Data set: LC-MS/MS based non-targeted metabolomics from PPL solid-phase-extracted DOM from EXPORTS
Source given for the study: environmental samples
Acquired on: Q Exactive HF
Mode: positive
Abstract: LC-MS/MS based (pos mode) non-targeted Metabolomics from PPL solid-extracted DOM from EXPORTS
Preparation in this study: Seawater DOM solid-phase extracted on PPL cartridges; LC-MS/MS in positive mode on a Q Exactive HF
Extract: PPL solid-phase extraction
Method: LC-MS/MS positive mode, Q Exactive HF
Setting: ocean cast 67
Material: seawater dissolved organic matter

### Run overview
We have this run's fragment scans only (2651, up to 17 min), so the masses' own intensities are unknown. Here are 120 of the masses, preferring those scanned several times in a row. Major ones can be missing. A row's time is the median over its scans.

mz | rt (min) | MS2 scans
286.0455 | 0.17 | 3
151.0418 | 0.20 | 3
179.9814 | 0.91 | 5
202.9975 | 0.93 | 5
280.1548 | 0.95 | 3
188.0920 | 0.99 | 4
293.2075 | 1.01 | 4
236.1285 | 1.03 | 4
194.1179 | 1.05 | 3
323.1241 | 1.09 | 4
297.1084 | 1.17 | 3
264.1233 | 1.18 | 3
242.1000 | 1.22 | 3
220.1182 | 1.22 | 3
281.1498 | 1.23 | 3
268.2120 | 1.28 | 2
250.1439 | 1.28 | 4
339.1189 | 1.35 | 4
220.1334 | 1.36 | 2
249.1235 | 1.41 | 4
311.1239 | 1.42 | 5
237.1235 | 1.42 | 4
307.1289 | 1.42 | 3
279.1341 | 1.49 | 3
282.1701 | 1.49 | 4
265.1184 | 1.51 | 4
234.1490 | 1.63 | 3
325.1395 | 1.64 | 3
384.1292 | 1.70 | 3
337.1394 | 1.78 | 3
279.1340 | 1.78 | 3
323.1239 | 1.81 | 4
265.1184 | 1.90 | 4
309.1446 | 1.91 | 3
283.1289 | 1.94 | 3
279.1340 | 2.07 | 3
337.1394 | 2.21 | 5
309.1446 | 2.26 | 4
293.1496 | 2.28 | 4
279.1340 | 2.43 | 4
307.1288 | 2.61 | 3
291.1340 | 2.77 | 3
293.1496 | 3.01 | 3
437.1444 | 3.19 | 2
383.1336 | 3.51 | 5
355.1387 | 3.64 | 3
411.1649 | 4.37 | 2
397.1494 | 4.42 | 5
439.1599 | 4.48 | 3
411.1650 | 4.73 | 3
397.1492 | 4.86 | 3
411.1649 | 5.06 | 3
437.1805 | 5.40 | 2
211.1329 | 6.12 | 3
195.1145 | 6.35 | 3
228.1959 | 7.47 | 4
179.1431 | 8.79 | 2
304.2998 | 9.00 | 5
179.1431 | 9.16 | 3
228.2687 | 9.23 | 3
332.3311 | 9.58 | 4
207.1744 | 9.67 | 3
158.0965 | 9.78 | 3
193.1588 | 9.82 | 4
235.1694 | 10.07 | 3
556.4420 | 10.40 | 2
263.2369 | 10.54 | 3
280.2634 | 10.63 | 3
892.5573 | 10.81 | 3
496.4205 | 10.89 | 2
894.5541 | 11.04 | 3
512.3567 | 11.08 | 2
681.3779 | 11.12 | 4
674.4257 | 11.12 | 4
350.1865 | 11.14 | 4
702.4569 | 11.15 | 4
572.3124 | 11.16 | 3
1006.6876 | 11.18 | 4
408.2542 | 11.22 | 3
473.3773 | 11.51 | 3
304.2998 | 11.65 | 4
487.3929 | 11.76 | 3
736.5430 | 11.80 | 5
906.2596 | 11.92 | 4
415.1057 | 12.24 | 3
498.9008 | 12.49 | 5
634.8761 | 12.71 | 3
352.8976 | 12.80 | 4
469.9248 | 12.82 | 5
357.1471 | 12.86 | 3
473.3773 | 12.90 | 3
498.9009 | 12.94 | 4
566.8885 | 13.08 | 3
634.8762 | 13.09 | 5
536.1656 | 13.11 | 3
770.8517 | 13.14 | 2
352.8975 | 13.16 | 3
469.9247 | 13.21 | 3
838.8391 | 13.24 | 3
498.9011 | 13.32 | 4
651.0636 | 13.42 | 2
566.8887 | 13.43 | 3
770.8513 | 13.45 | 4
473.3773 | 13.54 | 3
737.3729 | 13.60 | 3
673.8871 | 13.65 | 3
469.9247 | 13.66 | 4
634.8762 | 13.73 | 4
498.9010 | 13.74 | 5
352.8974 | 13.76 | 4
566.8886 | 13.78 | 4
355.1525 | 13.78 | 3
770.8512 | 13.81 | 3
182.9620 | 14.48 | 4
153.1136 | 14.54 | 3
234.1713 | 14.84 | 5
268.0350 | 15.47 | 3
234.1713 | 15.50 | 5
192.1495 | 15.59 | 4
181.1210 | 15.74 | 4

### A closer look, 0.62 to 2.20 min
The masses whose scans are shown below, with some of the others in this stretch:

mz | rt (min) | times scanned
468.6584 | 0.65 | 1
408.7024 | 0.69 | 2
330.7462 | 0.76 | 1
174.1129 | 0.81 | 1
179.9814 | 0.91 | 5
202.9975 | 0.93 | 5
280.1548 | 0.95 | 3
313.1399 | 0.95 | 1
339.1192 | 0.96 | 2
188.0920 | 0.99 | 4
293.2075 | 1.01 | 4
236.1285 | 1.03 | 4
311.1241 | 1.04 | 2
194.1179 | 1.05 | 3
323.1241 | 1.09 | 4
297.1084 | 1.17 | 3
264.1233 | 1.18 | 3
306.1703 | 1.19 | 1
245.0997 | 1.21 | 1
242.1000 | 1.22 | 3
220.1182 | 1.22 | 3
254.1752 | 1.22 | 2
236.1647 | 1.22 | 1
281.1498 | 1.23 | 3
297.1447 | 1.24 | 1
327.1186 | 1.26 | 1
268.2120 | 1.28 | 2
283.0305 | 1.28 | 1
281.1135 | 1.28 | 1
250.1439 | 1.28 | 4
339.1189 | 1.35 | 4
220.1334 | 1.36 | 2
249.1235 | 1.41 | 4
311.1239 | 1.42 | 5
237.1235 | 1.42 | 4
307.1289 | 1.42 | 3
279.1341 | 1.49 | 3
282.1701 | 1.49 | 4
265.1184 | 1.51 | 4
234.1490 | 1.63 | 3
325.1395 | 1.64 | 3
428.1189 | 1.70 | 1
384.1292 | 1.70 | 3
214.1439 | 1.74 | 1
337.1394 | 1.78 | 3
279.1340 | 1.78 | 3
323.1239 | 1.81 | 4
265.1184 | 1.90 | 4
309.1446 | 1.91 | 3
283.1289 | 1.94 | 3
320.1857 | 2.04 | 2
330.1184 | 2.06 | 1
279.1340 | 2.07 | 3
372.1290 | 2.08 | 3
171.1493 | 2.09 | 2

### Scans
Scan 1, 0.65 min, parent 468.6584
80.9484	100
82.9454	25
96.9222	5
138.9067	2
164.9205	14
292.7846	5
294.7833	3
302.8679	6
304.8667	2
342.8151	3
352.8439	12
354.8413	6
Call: Reads as inorganic or metal-containing ion. Confidence 0.80.

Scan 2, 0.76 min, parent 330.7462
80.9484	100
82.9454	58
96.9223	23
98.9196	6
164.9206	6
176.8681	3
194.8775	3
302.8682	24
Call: Reads as inorganic or metal-containing ion. Confidence 0.80.

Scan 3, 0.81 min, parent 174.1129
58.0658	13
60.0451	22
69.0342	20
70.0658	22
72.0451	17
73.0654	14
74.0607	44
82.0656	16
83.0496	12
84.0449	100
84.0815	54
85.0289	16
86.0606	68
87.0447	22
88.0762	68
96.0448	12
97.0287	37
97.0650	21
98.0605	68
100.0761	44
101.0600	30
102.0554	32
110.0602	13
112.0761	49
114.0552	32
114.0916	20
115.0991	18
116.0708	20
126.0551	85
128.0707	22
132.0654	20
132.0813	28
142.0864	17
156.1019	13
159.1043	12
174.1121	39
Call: Best ion formula, uncertain: C8H16NO3+. Confidence 0.84.
Peak assignments:
- m/z 58.0658 C3H8N+
- m/z 60.0451 C2H6NO+
- m/z 69.0342 C4H5O+
- m/z 70.0658 C4H8N+
- m/z 72.0451 C3H6NO+
- m/z 73.0654 C4H9O+
- m/z 74.0607 C3H8NO+
- m/z 82.0656 C5H8N+
- m/z 83.0496 C5H7O+
- m/z 84.0449 C4H6NO+
- m/z 84.0815 C5H10N+
- m/z 85.0289 C4H5O2+
- m/z 86.0606 C4H8NO+
- m/z 87.0447 C4H7O2+
- m/z 88.0762 C4H10NO+
- m/z 96.0448 C5H6NO+
- m/z 97.0287 C5H5O2+
- m/z 97.0650 C6H9O+
- m/z 98.0605 C5H8NO+
- m/z 100.0761 C5H10NO+
- m/z 101.0600 C5H9O2+
- m/z 102.0554 C4H8NO2+
- m/z 110.0602 C6H8NO+
- m/z 112.0761 C6H10NO+
- m/z 114.0552 C5H8NO2+
- m/z 114.0916 C6H12NO+
- m/z 116.0708 C5H10NO2+
- m/z 126.0551 C6H8NO2+
- m/z 128.0707 C6H10NO2+
- m/z 132.0654 C5H10NO3+
- m/z 142.0864 C7H12NO2+
- m/z 156.1019 C8H14NO2+
- m/z 174.1121 precursor

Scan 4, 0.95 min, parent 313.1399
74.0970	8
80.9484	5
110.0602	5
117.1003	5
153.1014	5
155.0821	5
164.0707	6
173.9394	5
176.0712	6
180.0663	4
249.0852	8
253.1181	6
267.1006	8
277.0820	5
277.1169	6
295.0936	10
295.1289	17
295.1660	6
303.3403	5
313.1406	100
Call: Best ion formula, uncertain: C14H21N2O6+. This ion alone may not settle the call.

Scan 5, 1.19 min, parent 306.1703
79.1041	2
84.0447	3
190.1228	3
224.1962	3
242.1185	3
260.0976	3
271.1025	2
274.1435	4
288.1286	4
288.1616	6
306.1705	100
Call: Best ion formula, uncertain: C17H24NO4+. A better scan would help confirm this.

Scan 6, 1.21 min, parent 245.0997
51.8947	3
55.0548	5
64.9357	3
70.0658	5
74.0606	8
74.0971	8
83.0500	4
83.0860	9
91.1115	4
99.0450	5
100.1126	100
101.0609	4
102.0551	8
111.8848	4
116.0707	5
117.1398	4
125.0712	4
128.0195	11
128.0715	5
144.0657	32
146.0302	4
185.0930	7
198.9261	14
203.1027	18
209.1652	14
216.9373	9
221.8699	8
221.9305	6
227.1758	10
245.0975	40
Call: Best ion formula, uncertain: C9H18NaO6+. This spectrum alone may not be enough to confirm it.

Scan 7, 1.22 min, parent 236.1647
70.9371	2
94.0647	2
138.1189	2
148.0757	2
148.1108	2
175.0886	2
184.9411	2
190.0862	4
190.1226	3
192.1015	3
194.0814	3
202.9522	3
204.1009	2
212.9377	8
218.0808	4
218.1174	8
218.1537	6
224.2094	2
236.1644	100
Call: Best ion formula, uncertain: C14H22NO2+. A better scan would help confirm this.

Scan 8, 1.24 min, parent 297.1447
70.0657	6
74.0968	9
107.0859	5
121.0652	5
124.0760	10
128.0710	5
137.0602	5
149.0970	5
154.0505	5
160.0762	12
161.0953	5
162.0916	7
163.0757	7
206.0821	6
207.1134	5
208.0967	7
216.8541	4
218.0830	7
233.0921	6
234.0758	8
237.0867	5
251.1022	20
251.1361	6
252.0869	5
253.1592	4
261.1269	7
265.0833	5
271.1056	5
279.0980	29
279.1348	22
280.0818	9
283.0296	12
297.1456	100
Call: Best ion formula, uncertain: C14H21N2O5+. This ion alone may not settle the call. Confidence 0.77.
Peak assignments:
- m/z 70.0657 C4H8N+
- m/z 74.0968 C4H12N+
- m/z 107.0859 C8H11+
- m/z 121.0652 C8H9O+
- m/z 124.0760 C7H10NO+
- m/z 128.0710 C6H10NO2+
- m/z 137.0602 C8H9O2+
- m/z 149.0970 C10H13O+
- m/z 154.0505 C7H8NO3+
- m/z 160.0762 C10H10NO+
- m/z 162.0916 C10H12NO+
- m/z 163.0757 C10H11O2+
- m/z 206.0821 C11H12NO3+
- m/z 207.1134 C11H15N2O2+
- m/z 208.0967 C11H14NO3+
- m/z 233.0921 C12H13N2O3+
- m/z 234.0758 C12H12NO4+
- m/z 237.0867 C11H13N2O4+
- m/z 252.0869 C12H14NO5+
- m/z 279.1348 C14H19N2O4+
- m/z 297.1456 precursor

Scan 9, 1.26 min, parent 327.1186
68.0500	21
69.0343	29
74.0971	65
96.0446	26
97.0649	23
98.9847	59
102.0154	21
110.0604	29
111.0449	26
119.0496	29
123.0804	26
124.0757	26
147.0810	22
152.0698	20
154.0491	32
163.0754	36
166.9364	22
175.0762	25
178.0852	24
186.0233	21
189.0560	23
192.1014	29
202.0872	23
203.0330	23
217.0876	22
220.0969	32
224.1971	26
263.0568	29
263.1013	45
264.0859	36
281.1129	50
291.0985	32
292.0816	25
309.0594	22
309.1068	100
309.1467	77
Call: Best ion formula, uncertain: C14H19N2O7+. A better scan would help confirm this.

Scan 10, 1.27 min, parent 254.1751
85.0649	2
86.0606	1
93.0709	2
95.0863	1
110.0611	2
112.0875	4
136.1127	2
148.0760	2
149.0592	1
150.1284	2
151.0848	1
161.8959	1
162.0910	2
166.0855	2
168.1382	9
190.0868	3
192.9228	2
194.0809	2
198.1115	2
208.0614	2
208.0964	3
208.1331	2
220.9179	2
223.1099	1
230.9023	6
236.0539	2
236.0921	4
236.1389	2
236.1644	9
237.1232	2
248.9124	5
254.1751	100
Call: Ion formula C14H24NO3+; adduct and structure open. This ion alone may not settle the call.

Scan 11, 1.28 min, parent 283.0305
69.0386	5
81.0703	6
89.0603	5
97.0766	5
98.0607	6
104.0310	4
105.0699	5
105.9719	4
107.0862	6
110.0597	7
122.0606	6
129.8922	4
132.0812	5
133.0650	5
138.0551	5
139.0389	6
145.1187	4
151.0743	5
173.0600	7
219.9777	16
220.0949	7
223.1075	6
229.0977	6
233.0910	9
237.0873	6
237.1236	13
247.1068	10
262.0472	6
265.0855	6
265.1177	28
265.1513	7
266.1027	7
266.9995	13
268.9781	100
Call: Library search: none. No formula scored well. By mass alone: 81.0703 C6H9+.

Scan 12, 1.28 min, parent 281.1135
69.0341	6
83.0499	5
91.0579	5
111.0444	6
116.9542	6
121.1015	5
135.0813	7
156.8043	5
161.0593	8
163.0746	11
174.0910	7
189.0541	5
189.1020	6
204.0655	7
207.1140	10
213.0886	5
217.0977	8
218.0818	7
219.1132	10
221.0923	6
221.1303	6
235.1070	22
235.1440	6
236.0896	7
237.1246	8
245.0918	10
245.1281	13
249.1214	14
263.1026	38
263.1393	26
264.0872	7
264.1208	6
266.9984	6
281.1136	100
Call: Likely formula C13H16N2O5 ([M+H]+, ion C13H17N2O5+). Confidence 0.75.
Peak assignments:
- m/z 69.0341 C4H5O+
- m/z 83.0499 C5H7O+
- m/z 111.0444 C6H7O2+
- m/z 121.1015 C9H13+
- m/z 135.0813 C9H11O+
- m/z 161.0593 C10H9O2+
- m/z 174.0910 C11H12NO+
- m/z 189.1020 C11H13N2O+
- m/z 204.0655 C11H10NO3+
- m/z 207.1140 C11H15N2O2+
- m/z 217.0977 C12H13N2O2+
- m/z 218.0818 C12H12NO3+
- m/z 219.1132 C12H15N2O2+
- m/z 221.0923 C11H13N2O3+
- m/z 237.1246 C12H17N2O3+
- m/z 245.0918 C13H13N2O3+
- m/z 263.1026 C13H15N2O4+
- m/z 264.0872 C13H14NO5+
- m/z 281.1136 precursor

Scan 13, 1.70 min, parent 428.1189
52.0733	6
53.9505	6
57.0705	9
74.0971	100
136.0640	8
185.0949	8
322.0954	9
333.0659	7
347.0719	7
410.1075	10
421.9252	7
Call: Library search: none. No formula scored well. By mass alone: 74.0971 C4H12N+, 57.0705 C4H9+.

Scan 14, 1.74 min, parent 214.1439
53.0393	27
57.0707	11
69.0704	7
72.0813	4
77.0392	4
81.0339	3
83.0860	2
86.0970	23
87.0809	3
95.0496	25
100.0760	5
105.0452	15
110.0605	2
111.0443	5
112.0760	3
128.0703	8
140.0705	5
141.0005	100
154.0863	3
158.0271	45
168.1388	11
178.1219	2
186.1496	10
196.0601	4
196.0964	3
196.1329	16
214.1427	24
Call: Ion formula C11H20NO3+; adduct and structure open. A better scan would help confirm this. Some main peaks are unassigned, so the spectrum may be mixed.

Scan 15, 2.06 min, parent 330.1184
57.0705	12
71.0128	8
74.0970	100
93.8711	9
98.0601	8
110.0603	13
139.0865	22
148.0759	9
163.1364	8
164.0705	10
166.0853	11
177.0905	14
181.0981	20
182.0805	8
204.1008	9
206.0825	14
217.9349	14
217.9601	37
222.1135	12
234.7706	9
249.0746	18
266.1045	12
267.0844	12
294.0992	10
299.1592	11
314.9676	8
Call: Ion formula C14H20NO8+; adduct and structure open. This ion alone may not settle the call.

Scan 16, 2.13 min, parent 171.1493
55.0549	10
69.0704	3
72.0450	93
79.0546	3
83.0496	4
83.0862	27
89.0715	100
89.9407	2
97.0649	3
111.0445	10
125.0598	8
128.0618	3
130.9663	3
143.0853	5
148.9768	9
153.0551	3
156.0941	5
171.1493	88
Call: Likely formula C9H18N2O ([M+H]+, ion C9H19N2O+). Confidence 0.89.
Peak assignments:
- m/z 55.0549 C4H7+
- m/z 72.0450 C3H6NO+
- m/z 83.0862 C6H11+
- m/z 89.0715 C3H9N2O+
- m/z 171.1493 precursor
Chance of each structure for C9H18N2O [M+H]+:
- 3-Cyclohexyl-1,1-dimethylurea, CN(C)C(=O)NC1CCCCC1: 0.14
- not listed: 0.86

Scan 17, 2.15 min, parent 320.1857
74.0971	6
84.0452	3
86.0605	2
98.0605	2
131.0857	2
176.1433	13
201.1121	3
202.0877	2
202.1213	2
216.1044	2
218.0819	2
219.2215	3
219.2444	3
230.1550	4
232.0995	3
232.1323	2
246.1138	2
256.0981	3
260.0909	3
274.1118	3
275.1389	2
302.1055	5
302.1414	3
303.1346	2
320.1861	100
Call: Best ion formula, uncertain: C18H26NO4+. Confidence 0.76.
Peak assignments:
- m/z 74.0971 C4H12N+
- m/z 84.0452 C4H6NO+
- m/z 86.0605 C4H8NO+
- m/z 98.0605 C5H8NO+
- m/z 131.0857 C10H11+
- m/z 176.1433 C12H18N+
- m/z 201.1121 C10H17O4+
- m/z 202.0877 C12H12NO2+
- m/z 218.0819 C12H12NO3+
- m/z 230.1550 C15H20NO+
- m/z 246.1138 C14H16NO3+
- m/z 320.1861 precursor

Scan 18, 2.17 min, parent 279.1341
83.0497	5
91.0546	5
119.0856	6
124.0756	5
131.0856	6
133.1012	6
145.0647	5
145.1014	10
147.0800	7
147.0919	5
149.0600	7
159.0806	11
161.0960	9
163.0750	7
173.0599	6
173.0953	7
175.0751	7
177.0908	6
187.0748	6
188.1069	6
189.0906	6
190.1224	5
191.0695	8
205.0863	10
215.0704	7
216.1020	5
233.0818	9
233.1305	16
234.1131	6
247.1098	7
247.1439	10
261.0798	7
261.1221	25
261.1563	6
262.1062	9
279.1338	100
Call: Likely formula C14H18N2O4 ([M+H]+, ion C14H19N2O4+). A better scan would help confirm this. Confidence 0.81.
Peak assignments:
- m/z 83.0497 C5H7O+
- m/z 91.0546 C7H7+
- m/z 119.0856 C9H11+
- m/z 124.0756 C7H10NO+
- m/z 131.0856 C10H11+
- m/z 133.1012 C10H13+
- m/z 145.0647 C10H9O+
- m/z 145.1014 C11H13+
- m/z 147.0800 C10H11O+
- m/z 147.0919 C9H11N2+
- m/z 149.0600 C9H9O2+
- m/z 159.0806 C11H11O+
- m/z 161.0960 C11H13O+
- m/z 163.0750 C10H11O2+
- m/z 173.0599 C11H9O2+
- m/z 175.0751 C11H11O2+
- m/z 177.0908 C11H13O2+
- m/z 188.1069 C12H14NO+
- m/z 189.0906 C12H13O2+
- m/z 190.1224 C12H16NO+
- m/z 205.0863 C12H13O3+
- m/z 215.0704 C13H11O3+
- m/z 216.1020 C13H14NO2+
- m/z 233.0818 C13H13O4+
- m/z 234.1131 C13H16NO3+
- m/z 279.1338 precursor
Chance of each structure for C14H18N2O4 [M+H]+:
- alpha-ribazole, Cc1cc2ncn(C3OC(CO)C(O)C3O)c2cc1C: 0.33
- not listed: 0.67

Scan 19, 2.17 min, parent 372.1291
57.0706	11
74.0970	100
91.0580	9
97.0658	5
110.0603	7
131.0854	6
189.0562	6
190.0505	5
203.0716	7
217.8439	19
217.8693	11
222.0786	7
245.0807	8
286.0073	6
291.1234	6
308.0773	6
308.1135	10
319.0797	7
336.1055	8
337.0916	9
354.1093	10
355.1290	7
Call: Best ion formula, uncertain: C16H22NO9+. Confidence 0.63.
Peak assignments:
- m/z 57.0706 C4H9+
- m/z 74.0970 C4H12N+
- m/z 97.0658 C6H9O+
- m/z 110.0603 C6H8NO+
- m/z 131.0854 C10H11+
- m/z 190.0505 C10H8NO3+
- m/z 203.0716 C12H11O3+
- m/z 245.0807 C14H13O4+
- m/z 308.0773 C14H14NO7+
- m/z 308.1135 C15H18NO6+

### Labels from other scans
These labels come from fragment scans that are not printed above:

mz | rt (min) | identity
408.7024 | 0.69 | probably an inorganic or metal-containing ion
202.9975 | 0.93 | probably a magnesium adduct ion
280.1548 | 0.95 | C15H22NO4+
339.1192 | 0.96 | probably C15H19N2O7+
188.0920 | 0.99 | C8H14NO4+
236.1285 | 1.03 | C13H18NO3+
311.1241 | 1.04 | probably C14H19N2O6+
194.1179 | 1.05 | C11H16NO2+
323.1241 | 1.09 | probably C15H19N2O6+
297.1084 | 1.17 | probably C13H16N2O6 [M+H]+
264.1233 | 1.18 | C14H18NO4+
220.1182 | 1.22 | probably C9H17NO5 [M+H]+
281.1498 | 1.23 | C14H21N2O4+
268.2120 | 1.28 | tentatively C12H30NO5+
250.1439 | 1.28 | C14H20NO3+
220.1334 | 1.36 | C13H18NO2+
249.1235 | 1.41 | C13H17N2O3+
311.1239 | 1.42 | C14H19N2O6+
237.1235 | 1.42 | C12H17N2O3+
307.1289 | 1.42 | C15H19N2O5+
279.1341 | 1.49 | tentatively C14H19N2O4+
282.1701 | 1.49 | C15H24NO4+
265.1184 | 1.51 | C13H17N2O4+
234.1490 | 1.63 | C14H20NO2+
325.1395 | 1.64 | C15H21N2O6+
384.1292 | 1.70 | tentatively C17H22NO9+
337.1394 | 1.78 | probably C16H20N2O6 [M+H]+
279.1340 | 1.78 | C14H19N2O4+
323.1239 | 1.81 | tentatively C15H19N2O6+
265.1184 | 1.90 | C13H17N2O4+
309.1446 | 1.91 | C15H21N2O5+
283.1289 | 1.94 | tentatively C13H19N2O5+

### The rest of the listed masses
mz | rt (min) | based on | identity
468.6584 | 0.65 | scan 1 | probably an inorganic or metal-containing ion
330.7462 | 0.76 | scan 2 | probably an inorganic or metal-containing ion
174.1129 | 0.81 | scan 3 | tentatively C8H16NO3+
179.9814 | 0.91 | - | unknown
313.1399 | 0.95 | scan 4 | tentatively C14H21N2O6+
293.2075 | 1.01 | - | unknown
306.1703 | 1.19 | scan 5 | tentatively C17H24NO4+
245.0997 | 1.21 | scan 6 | tentatively C9H18NaO6+
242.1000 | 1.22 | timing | probably [M+Na]+ of the molecule that gives 220.1182 (C9H17NO5)
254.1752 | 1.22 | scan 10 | probably C14H24NO3+
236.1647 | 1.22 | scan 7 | tentatively C14H22NO2+
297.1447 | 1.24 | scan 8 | tentatively C14H21N2O5+
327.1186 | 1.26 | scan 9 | tentatively C14H19N2O7+
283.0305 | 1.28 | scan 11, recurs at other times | unknown (perhaps background, or a peak's tail)
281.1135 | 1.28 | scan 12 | probably C13H16N2O5 [M+H]+
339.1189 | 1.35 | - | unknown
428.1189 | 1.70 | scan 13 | unknown
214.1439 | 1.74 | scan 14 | probably C11H20NO3+ (the spectrum may be mixed)
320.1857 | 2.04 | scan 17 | tentatively C18H26NO4+
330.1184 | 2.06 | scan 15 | probably C14H20NO8+
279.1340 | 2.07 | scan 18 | probably C14H18N2O4 [M+H]+
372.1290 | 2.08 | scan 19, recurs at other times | tentatively C16H22NO9+ (perhaps background, or a peak's tail)
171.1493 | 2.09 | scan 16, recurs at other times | probably C9H18N2O [M+H]+ (perhaps background, or a peak's tail)

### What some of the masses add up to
- At 1.22 min, 2 masses probably come from one molecule, C9H17NO5: 220.1182 [M+H]+ and 242.1000 [M+Na]+.